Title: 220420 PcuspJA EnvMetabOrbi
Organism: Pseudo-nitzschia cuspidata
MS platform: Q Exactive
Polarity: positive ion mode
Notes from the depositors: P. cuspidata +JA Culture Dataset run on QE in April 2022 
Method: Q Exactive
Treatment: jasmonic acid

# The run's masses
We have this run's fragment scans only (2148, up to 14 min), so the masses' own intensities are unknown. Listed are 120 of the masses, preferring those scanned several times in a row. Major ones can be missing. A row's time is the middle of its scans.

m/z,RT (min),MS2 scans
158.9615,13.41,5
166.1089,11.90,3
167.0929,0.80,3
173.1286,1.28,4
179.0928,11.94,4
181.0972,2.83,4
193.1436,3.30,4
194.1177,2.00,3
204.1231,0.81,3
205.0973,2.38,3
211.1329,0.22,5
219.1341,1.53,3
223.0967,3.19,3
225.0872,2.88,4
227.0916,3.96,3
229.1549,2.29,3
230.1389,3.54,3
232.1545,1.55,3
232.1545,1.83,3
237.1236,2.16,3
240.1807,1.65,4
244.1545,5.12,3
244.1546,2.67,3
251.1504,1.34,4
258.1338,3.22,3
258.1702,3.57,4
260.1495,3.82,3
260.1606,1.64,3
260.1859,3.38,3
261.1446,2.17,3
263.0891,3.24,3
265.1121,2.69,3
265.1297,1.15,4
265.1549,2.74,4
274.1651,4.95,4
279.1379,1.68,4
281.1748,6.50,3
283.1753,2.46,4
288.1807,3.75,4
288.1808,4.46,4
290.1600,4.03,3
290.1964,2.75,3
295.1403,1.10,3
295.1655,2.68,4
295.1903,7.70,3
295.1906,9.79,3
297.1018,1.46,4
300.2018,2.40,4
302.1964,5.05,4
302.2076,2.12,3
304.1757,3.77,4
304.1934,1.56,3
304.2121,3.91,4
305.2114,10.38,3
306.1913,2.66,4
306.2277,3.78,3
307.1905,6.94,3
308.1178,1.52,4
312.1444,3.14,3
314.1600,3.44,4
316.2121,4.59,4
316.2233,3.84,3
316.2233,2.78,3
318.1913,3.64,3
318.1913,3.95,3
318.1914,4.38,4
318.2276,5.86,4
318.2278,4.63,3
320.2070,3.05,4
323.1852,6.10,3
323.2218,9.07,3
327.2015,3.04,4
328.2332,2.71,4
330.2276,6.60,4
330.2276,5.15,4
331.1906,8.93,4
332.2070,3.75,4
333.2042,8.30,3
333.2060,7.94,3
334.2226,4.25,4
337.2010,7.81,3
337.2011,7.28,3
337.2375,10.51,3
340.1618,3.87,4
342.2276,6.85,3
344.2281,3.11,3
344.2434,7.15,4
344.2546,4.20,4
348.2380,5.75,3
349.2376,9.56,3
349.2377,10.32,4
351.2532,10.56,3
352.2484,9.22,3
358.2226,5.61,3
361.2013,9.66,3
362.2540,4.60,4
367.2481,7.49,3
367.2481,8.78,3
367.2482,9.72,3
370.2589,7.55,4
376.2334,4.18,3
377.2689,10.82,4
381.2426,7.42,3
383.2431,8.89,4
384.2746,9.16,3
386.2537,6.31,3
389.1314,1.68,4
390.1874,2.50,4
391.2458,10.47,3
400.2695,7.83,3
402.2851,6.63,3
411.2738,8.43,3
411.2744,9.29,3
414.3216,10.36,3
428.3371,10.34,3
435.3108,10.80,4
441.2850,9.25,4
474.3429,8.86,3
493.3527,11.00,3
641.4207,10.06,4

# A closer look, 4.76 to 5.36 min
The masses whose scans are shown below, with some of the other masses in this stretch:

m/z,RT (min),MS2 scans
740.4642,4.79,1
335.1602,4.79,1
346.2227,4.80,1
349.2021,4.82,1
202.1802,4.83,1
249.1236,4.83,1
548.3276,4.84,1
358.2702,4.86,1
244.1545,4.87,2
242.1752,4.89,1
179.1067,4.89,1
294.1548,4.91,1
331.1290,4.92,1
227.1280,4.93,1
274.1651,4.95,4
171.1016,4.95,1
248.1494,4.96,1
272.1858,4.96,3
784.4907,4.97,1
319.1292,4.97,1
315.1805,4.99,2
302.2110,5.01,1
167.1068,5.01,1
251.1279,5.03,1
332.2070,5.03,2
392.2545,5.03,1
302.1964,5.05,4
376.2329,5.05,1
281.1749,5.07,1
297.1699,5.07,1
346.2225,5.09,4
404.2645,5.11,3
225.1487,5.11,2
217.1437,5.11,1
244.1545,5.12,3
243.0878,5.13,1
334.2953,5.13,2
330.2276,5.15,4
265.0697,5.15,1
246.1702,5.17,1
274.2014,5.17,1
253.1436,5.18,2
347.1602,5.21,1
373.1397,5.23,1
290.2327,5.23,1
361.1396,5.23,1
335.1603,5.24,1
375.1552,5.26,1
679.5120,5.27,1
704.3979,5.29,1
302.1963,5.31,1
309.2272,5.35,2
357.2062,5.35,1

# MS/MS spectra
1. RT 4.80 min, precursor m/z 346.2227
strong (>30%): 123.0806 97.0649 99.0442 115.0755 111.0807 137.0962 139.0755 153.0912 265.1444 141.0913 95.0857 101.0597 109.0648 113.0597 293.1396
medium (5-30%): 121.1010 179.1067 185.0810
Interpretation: Tentative composition C17H32NO6+.
Peak assignments:
265.1444 = C15H21O4+
185.0810 = C9H13O4+
179.1067 = C11H15O2+
153.0912 = C9H13O2+
141.0913 = C8H13O2+
139.0755 = C8H11O2+
115.0755 = C6H11O2+
113.0597 = C6H9O2+
111.0807 = C7H11O+
109.0648 = C7H9O+
101.0597 = C5H9O2+
99.0442 = C5H7O2+
97.0649 = C6H9O+
95.0857 = C7H11+

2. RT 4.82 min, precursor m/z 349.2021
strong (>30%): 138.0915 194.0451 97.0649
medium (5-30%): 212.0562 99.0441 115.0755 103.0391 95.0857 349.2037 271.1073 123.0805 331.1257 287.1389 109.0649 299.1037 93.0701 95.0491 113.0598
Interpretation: By mass alone: 138.0915 C8H12NO+, 115.0755 C6H11O2+, 113.0598 C6H9O2+, 109.0649 C7H9O+, 103.0391 C4H7O3+, 99.0441 C5H7O2+, 97.0649 C6H9O+, 95.0857 C7H11+, 95.0491 C6H7O+, 93.0701 C7H9+. No confident formula. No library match.

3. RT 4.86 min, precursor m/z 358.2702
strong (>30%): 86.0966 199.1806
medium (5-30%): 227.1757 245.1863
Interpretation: Ion C18H36N3O4+, likely [M+H]+ of C18H35N3O4; structure open.
Structure candidates for C18H35N3O4 [M+H]+, most likely first:
Leu-leu-leu, CC(C)CC(N)C(=O)NC(CC(C)C)C(=O)NC(CC(C)C)C(=O)O, p=0.15
Ile-Ile-Ile, CCC(C)C(N)C(=O)NC(C(=O)NC(C(=O)O)C(C)CC)C(C)CC, p=0.04
other, p=0.81
Peak assignments:
245.1863 = C12H25N2O3+
227.1757 = C12H23N2O2+
199.1806 = C11H23N2O+
86.0966 = C5H12N+

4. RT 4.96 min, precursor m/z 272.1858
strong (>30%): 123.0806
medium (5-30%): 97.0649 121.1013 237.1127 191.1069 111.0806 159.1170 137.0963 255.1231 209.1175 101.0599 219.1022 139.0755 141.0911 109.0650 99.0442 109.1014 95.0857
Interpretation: Ion C14H26NO4+, likely [M+NH4]+ of C14H22O4; structure open.
Peak assignments:
209.1175 = C12H17O3+
191.1069 = C12H15O2+
159.1170 = C12H15+
141.0911 = C8H13O2+
139.0755 = C8H11O2+
111.0806 = C7H11O+
109.1014 = C8H13+
109.0650 = C7H9O+
101.0599 = C5H9O2+
99.0442 = C5H7O2+
97.0649 = C6H9O+
95.0857 = C7H11+

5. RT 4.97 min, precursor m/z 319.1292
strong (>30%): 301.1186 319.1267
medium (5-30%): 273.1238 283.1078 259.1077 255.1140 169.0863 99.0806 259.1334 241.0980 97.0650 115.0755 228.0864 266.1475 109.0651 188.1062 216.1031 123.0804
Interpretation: Ion C16H19N2O5+, likely [M+H]+ of C16H18N2O5; structure open.
Peak assignments:
319.1267 = C16H19N2O5+ precursor
301.1186 = C16H17N2O4+ (H2O lost)
283.1078 = C16H15N2O3+ (2 H2O lost)
273.1238 = C15H17N2O3+ (CH2O2 lost)
259.1077 = C14H15N2O3+ (C2H4O2 lost)
255.1140 = C15H15N2O2+ (CH2O2 + H2O lost)
241.0980 = C14H13N2O2+ (C2H6O3 lost)
228.0864 = C10H14NO5+ (C6H5N lost)
216.1031 = C13H14NO2+
169.0863 = C9H13O3+
115.0755 = C6H11O2+
109.0651 = C7H9O+
99.0806 = C6H11O+
97.0650 = C6H9O+

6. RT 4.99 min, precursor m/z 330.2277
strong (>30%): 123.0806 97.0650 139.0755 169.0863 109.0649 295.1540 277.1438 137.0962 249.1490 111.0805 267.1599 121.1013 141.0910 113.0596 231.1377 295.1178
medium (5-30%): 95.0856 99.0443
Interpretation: Tentative composition C17H32NO5+.
Peak assignments:
267.1599 = C15H23O4+
249.1490 = C15H21O3+
231.1377 = C15H19O2+
169.0863 = C9H13O3+
141.0910 = C8H13O2+
139.0755 = C8H11O2+
113.0596 = C6H9O2+
111.0805 = C7H11O+
109.0649 = C7H9O+
99.0443 = C5H7O2+
97.0650 = C6H9O+
95.0856 = C7H11+

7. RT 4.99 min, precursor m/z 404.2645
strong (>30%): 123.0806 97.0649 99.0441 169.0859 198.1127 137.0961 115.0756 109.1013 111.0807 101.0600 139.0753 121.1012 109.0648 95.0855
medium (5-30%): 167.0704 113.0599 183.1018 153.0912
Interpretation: Tentative composition C20H38NO7+.
Peak assignments:
198.1127 = C10H16NO3+
183.1018 = C10H15O3+
169.0859 = C9H13O3+
167.0704 = C9H11O3+
153.0912 = C9H13O2+
139.0753 = C8H11O2+
115.0756 = C6H11O2+
113.0599 = C6H9O2+
111.0807 = C7H11O+
109.1013 = C8H13+
109.0648 = C7H9O+
101.0600 = C5H9O2+
99.0441 = C5H7O2+
97.0649 = C6H9O+
95.0855 = C7H11+

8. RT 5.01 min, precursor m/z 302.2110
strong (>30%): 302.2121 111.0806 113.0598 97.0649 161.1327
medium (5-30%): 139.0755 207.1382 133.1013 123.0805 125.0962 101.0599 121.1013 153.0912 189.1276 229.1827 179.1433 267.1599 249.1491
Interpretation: By mass alone: 161.1327 C12H17+, 153.0912 C9H13O2+, 139.0755 C8H11O2+, 125.0962 C8H13O+, 113.0598 C6H9O2+, 111.0806 C7H11O+, 101.0599 C5H9O2+, 97.0649 C6H9O+. Formula candidates: C19H28NO2+ 0.29. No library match.

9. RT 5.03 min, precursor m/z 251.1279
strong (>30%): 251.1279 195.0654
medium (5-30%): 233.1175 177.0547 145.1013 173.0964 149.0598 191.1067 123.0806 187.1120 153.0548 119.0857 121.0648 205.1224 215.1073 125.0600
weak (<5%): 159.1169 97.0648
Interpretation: Ion C14H19O4+, likely [M+H]+ of C14H18O4; structure open.
Peak assignments:
251.1279 = C14H19O4+ precursor
233.1175 = C14H17O3+ (H2O lost)
215.1073 = C14H15O2+ (2 H2O lost)
205.1224 = C13H17O2+ (CH2O2 lost)
195.0654 = C10H11O4+ (C4H8 lost)
191.1067 = C12H15O2+ (C2H4O2 lost)
187.1120 = C13H15O+ (CH2O2 + H2O lost)
177.0547 = C10H9O3+ (C4H10O lost)
173.0964 = C12H13O+ (C2H6O3 lost)
159.1169 = C12H15+ (C2H4O4 lost)
153.0548 = C8H9O3+ (C6H10O lost)
149.0598 = C9H9O2+
145.1013 = C11H13+
125.0600 = C7H9O2+
121.0648 = C8H9O+
119.0857 = C9H11+
97.0648 = C6H9O+

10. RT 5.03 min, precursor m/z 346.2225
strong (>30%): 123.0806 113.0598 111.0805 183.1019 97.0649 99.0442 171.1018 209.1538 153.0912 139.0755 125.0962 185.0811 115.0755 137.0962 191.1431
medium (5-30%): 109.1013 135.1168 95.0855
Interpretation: Ion C17H32NO6+, likely [M+NH4]+ of C17H28O6; structure open. A better scan would help confirm this.
Peak assignments:
209.1538 = C13H21O2+
185.0811 = C9H13O4+
183.1019 = C10H15O3+
171.1018 = C9H15O3+
153.0912 = C9H13O2+
139.0755 = C8H11O2+
135.1168 = C10H15+
125.0962 = C8H13O+
115.0755 = C6H11O2+
113.0598 = C6H9O2+
111.0805 = C7H11O+
109.1013 = C8H13+
99.0442 = C5H7O2+
97.0649 = C6H9O+
95.0855 = C7H11+

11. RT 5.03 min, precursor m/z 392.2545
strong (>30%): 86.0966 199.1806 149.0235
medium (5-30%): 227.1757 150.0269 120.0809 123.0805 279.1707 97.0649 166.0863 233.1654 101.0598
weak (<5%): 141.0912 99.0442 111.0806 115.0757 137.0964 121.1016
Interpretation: Tentatively Leu-Leu-Phe, CC(C)CC(N)C(=O)NC(CC(C)C)C(=O)NC(Cc1ccccc1)C(=O)O or a related isomer (C21H33N3O4, [M+H]+). Likely class: Polypeptides.
Structure candidates for C21H33N3O4 [M+H]+, most likely first:
Leu-Leu-Phe, CC(C)CC(N)C(=O)NC(CC(C)C)C(=O)NC(Cc1ccccc1)C(=O)O, p=0.21
Ile-Leu-Phe, CCC(C)C(N)C(=O)NC(CC(C)C)C(=O)NC(Cc1ccccc1)C(=O)O, p=0.05
Leu-Ile-Phe, CCC(C)C(NC(=O)C(N)CC(C)C)C(=O)NC(Cc1ccccc1)C(=O)O, p=0.05
Ile-Ile-Phe, CCC(C)C(N)C(=O)NC(C(=O)NC(Cc1ccccc1)C(=O)O)C(C)CC, p=0.04
other, p=0.65
Peak assignments:
279.1707 = C15H23N2O3+
233.1654 = C14H21N2O+
227.1757 = C12H23N2O2+
199.1806 = C11H23N2O+
166.0863 = C9H12NO2+
149.0235 = C8H5O3+
141.0912 = C8H13O2+
120.0809 = C8H10N+
101.0598 = C5H9O2+
99.0442 = C5H7O2+
97.0649 = C6H9O+
86.0966 = C5H12N+

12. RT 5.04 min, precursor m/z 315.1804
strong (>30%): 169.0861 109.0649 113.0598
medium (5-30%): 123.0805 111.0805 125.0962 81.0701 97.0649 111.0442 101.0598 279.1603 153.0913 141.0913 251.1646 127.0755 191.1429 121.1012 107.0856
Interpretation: The ion is C16H27O6+.
Peak assignments:
279.1603 = C16H23O4+ (2 H2O lost)
251.1646 = C15H23O3+ (CH2O2 + H2O lost)
191.1429 = C13H19O+
169.0861 = C9H13O3+
153.0913 = C9H13O2+
141.0913 = C8H13O2+
127.0755 = C7H11O2+
125.0962 = C8H13O+
113.0598 = C6H9O2+
111.0805 = C7H11O+
111.0442 = C6H7O2+
109.0649 = C7H9O+
107.0856 = C8H11+
101.0598 = C5H9O2+
97.0649 = C6H9O+
81.0701 = C6H9+

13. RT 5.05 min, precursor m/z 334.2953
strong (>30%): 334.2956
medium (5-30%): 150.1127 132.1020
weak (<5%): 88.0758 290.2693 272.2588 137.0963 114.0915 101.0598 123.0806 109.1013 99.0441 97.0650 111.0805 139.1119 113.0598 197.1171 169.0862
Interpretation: Ion C18H40NO4+, likely [M]+ of C18H40NO4; structure open.
Peak assignments:
334.2956 = C18H40NO4+ precursor
290.2693 = C16H36NO3+ (C2H4O lost)
272.2588 = C16H34NO2+ (C2H6O2 lost)
150.1127 = C6H16NO3+
139.1119 = C9H15O+
132.1020 = C6H14NO2+
114.0915 = C6H12NO+
113.0598 = C6H9O2+
111.0805 = C7H11O+
109.1013 = C8H13+
101.0598 = C5H9O2+
99.0441 = C5H7O2+
97.0650 = C6H9O+
88.0758 = C4H10NO+

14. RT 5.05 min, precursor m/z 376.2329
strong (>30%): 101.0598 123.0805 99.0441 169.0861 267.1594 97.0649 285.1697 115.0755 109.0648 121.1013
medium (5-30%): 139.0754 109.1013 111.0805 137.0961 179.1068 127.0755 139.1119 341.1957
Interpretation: Ion C18H34NO7+, likely [M+NH4]+ of C18H30O7; structure open.
Peak assignments:
341.1957 = C18H29O6+ (H2O + NH3 lost)
285.1697 = C15H25O5+ (C3H9NO2 lost)
267.1594 = C15H23O4+
179.1068 = C11H15O2+
169.0861 = C9H13O3+
139.1119 = C9H15O+
139.0754 = C8H11O2+
127.0755 = C7H11O2+
115.0755 = C6H11O2+
111.0805 = C7H11O+
109.1013 = C8H13+
109.0648 = C7H9O+
101.0598 = C5H9O2+
99.0441 = C5H7O2+
97.0649 = C6H9O+

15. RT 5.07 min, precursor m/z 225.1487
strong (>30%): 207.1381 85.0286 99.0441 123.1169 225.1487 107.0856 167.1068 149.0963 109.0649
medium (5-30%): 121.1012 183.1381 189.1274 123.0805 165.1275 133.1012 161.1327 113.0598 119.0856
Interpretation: Ion C13H21O3+, likely [M+H]+ of C13H20O3; structure open.
Peak assignments:
225.1487 = C13H21O3+ precursor
207.1381 = C13H19O2+ (H2O lost)
189.1274 = C13H17O+ (2 H2O lost)
183.1381 = C11H19O2+ (C2H2O lost)
167.1068 = C10H15O2+ (C3H6O lost)
165.1275 = C11H17O+ (C2H4O2 lost)
161.1327 = C12H17+ (CH2O2 + H2O lost)
149.0963 = C10H13O+ (C3H8O2 lost)
123.1169 = C9H15+
119.0856 = C9H11+
113.0598 = C6H9O2+
109.0649 = C7H9O+
107.0856 = C8H11+
99.0441 = C5H7O2+
85.0286 = C4H5O2+

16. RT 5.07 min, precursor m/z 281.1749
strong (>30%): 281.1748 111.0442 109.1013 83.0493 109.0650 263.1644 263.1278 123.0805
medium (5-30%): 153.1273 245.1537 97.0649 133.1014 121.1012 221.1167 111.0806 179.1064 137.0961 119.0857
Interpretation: The ion is C16H25O4+.
Peak assignments:
281.1748 = C16H25O4+ precursor
263.1644 = C16H23O3+ (H2O lost)
245.1537 = C16H21O2+ (2 H2O lost)
221.1167 = C13H17O3+ (C3H8O lost)
179.1064 = C11H15O2+
153.1273 = C10H17O+
119.0857 = C9H11+
111.0806 = C7H11O+
111.0442 = C6H7O2+
109.1013 = C8H13+
109.0650 = C7H9O+
97.0649 = C6H9O+
83.0493 = C5H7O+

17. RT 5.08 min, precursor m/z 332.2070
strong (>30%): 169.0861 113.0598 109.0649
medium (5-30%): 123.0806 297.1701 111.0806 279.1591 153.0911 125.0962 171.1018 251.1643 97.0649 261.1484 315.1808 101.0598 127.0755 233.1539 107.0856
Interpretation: Ion C16H30NO6+, likely [M+NH4]+ of C16H26O6; structure open.
Peak assignments:
315.1808 = C16H27O6+ (NH3 lost)
297.1701 = C16H25O5+ (H2O + NH3 lost)
279.1591 = C16H23O4+ (2 H2O + NH3 lost)
261.1484 = C16H21O3+
251.1643 = C15H23O3+
233.1539 = C15H21O2+
171.1018 = C9H15O3+
169.0861 = C9H13O3+
153.0911 = C9H13O2+
127.0755 = C7H11O2+
125.0962 = C8H13O+
113.0598 = C6H9O2+
111.0806 = C7H11O+
109.0649 = C7H9O+
107.0856 = C8H11+
101.0598 = C5H9O2+
97.0649 = C6H9O+

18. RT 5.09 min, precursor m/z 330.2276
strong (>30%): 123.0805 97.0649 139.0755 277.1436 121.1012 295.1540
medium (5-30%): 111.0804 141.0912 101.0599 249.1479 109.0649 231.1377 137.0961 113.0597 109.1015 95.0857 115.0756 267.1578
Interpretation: Ion C17H32NO5+, likely [M+NH4]+ of C17H28O5; structure open.
Peak assignments:
249.1479 = C15H21O3+
231.1377 = C15H19O2+
141.0912 = C8H13O2+
139.0755 = C8H11O2+
115.0756 = C6H11O2+
113.0597 = C6H9O2+
111.0804 = C7H11O+
109.1015 = C8H13+
109.0649 = C7H9O+
101.0599 = C5H9O2+
97.0649 = C6H9O+
95.0857 = C7H11+

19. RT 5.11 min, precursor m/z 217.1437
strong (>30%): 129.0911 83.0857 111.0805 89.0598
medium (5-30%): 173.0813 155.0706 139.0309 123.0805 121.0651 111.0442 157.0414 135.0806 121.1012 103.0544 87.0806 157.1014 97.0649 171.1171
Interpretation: Ion C11H21O4+, likely [M+H]+ of C11H20O4; structure open.
Peak assignments:
173.0813 = C8H13O4+ (C3H8 lost)
155.0706 = C8H11O3+
135.0806 = C9H11O+
129.0911 = C7H13O2+ (C4H8O2 lost)
121.0651 = C8H9O+
111.0805 = C7H11O+
111.0442 = C6H7O2+
103.0544 = C8H7+
97.0649 = C6H9O+
89.0598 = C4H9O2+
87.0806 = C5H11O+
83.0857 = C6H11+

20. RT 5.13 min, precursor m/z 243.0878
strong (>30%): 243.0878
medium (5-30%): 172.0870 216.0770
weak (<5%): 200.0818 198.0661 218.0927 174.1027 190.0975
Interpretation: [M+H]+, C12H10N4O2, Cc1cc2nc3nc(O)nc(O)c3nc2cc1C, lumichrome [level 2]. Compound class: Organoheterocyclic compounds > Pteridines and derivatives.
Peak assignments:
243.0878 = C12H11N4O2+ precursor
216.0770 = C11H10N3O2+ (HCN lost)
200.0818 = C11H10N3O+ (HNCO lost)
198.0661 = C11H8N3O+ (CH3NO lost)
172.0870 = C10H10N3+ (C2HNO2 lost)

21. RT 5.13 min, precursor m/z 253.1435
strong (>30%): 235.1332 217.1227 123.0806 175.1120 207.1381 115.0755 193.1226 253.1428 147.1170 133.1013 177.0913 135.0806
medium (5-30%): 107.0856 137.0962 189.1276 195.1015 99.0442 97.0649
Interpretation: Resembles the [M+H-H2O]+ spectrum of artemisinin (CC1CCC2C(C)C(=O)OC3OC4(C)CCC1C32OO4, m/z 265.1434); the precursor differs by -C. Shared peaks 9, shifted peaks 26. That gives C14H21O4+. The formula is firmer than the structure.
Peak assignments:
253.1428 = C14H21O4+ precursor
235.1332 = C14H19O3+ (H2O lost)
217.1227 = C14H17O2+ (2 H2O lost)
207.1381 = C13H19O2+ (CH2O2 lost)
195.1015 = C11H15O3+ (C3H6O lost)
193.1226 = C12H17O2+ (C2H4O2 lost)
189.1276 = C13H17O+ (CH2O2 + H2O lost)
177.0913 = C11H13O2+ (C3H8O2 lost)
175.1120 = C12H15O+ (C2H6O3 lost)
147.1170 = C11H15+
135.0806 = C9H11O+
107.0856 = C8H11+
99.0442 = C5H7O2+
97.0649 = C6H9O+

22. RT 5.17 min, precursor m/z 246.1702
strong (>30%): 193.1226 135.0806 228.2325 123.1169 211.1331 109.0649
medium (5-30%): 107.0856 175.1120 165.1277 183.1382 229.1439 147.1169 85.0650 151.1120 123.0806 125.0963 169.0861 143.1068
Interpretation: Ion C12H24NO4+, likely [M+NH4]+ of C12H20O4; structure open.
Structure candidates for C12H20O4 [M+NH4]+, most likely first:
4-hydroxy-3,5-dimethyl-6-[(2S)-4-oxopentan-2-yl]oxan-2-one, CC(=O)CC(C)C1OC(=O)C(C)C(O)C1C, p=0.15
other, p=0.85
Peak assignments:
229.1439 = C12H21O4+ (NH3 lost)
211.1331 = C12H19O3+ (H2O + NH3 lost)
193.1226 = C12H17O2+ (2 H2O + NH3 lost)
183.1382 = C11H19O2+ (CH5NO2 lost)
175.1120 = C12H15O+
169.0861 = C9H13O3+
165.1277 = C11H17O+
151.1120 = C10H15O+
147.1169 = C11H15+
143.1068 = C8H15O2+
135.0806 = C9H11O+
125.0963 = C8H13O+
123.1169 = C9H15+
109.0649 = C7H9O+
107.0856 = C8H11+
85.0650 = C5H9O+

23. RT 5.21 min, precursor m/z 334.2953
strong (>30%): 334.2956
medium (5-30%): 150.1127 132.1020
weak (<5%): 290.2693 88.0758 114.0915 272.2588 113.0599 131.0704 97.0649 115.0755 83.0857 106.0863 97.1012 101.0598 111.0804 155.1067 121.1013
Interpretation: The ion is C18H40NO4+.
Peak assignments:
334.2956 = C18H40NO4+ precursor
290.2693 = C16H36NO3+ (C2H4O lost)
272.2588 = C16H34NO2+ (C2H6O2 lost)
150.1127 = C6H16NO3+
132.1020 = C6H14NO2+
131.0704 = C6H11O3+
115.0755 = C6H11O2+
114.0915 = C6H12NO+
113.0599 = C6H9O2+
106.0863 = C4H12NO2+
101.0598 = C5H9O2+
97.1012 = C7H13+
97.0649 = C6H9O+
88.0758 = C4H10NO+
83.0857 = C6H11+

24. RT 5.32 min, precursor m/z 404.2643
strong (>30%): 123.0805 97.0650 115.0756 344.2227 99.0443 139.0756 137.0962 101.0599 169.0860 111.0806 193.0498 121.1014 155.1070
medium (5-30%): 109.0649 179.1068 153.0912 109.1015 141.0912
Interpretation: Ion C20H38NO7+, likely [M+NH4]+ of C20H34O7; structure open.
Peak assignments:
193.0498 = C10H9O4+
179.1068 = C11H15O2+
169.0860 = C9H13O3+
155.1070 = C9H15O2+
153.0912 = C9H13O2+
141.0912 = C8H13O2+
139.0756 = C8H11O2+
115.0756 = C6H11O2+
111.0806 = C7H11O+
109.1015 = C8H13+
109.0649 = C7H9O+
101.0599 = C5H9O2+
99.0443 = C5H7O2+
97.0650 = C6H9O+

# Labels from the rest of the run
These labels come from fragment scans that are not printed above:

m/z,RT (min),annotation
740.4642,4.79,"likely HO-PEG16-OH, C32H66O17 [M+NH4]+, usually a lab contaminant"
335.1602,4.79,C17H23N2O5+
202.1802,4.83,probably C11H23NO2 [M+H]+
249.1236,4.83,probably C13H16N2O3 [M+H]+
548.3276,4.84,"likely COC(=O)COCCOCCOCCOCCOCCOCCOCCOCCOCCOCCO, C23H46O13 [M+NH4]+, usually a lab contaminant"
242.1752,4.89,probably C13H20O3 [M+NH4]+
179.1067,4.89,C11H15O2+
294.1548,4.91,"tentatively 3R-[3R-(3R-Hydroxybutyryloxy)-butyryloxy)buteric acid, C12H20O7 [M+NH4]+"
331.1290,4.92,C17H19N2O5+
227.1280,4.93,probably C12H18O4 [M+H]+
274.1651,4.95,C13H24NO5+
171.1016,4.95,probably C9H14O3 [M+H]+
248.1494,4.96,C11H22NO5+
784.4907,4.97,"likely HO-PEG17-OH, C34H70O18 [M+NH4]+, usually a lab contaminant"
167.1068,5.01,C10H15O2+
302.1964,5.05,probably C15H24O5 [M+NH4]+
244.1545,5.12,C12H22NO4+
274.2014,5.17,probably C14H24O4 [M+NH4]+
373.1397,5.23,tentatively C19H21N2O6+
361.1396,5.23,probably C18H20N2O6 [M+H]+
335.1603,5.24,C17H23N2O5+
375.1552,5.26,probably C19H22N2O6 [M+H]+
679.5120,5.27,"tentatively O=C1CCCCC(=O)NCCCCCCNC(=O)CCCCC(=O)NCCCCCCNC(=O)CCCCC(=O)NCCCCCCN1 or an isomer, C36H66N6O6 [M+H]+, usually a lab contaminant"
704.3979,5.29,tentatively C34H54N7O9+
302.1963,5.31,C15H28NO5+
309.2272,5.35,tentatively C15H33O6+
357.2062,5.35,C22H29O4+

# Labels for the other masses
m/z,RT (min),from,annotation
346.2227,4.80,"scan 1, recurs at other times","tentatively C17H32NO6+ (perhaps background, or a peak's tail)"
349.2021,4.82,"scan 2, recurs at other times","unknown (perhaps background, or a peak's tail)"
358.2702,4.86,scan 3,probably C18H35N3O4 [M+H]+
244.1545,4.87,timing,probably [M+NH4]+ of the molecule that gives 227.1280 (C12H18O4)
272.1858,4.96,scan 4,probably C14H22O4 [M+NH4]+
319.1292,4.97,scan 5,probably C16H18N2O5 [M+H]+
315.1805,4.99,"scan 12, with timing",probably [M+H]+ of the molecule that gives 332.2070 (C16H26O6)
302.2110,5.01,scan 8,unknown
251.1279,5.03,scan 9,probably C14H18O4 [M+H]+
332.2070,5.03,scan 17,probably C16H26O6 [M+NH4]+
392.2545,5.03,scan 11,"tentatively Leu-Leu-Phe or an isomer, C21H33N3O4 [M+H]+"
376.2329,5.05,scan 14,probably C18H30O7 [M+NH4]+
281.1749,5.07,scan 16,C16H25O4+
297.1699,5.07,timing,probably [M+H-H2O]+ of the molecule that gives 332.2070 (C16H26O6)
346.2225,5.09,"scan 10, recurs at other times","probably C17H28O6 [M+NH4]+ (perhaps background, or a peak's tail)"
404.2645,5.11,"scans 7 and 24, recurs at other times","probably C20H34O7 [M+NH4]+ (perhaps background, or a peak's tail)"
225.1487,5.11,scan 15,probably C13H20O3 [M+H]+
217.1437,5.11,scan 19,probably C11H20O4 [M+H]+
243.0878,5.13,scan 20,"putatively lumichrome, C12H10N4O2 [M+H]+"
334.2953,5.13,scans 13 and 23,probably C18H40NO4 [M]+
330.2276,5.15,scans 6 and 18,probably C17H28O5 [M+NH4]+
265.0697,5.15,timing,probably [M+Na]+ of the molecule that gives 243.0878 (putatively lumichrome)
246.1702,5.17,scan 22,probably C12H20O4 [M+NH4]+
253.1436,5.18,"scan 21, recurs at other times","C14H21O4+ (perhaps background, or a peak's tail)"
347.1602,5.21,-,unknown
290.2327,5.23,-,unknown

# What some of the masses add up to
- At 4.93 min, 2 masses probably come from one molecule, C12H18O4: 227.1280 [M+H]+ and 244.1545 [M+NH4]+.
- At 5.03 min, 3 masses probably come from one molecule, C16H26O6: 332.2070 [M+NH4]+, 315.1805 [M+H]+ and 297.1699 [M+H-H2O]+.
- At 5.13 min, 2 masses probably come from one molecule, putatively lumichrome (C12H10N4O2): 243.0878 [M+H]+ and 265.0697 [M+Na]+.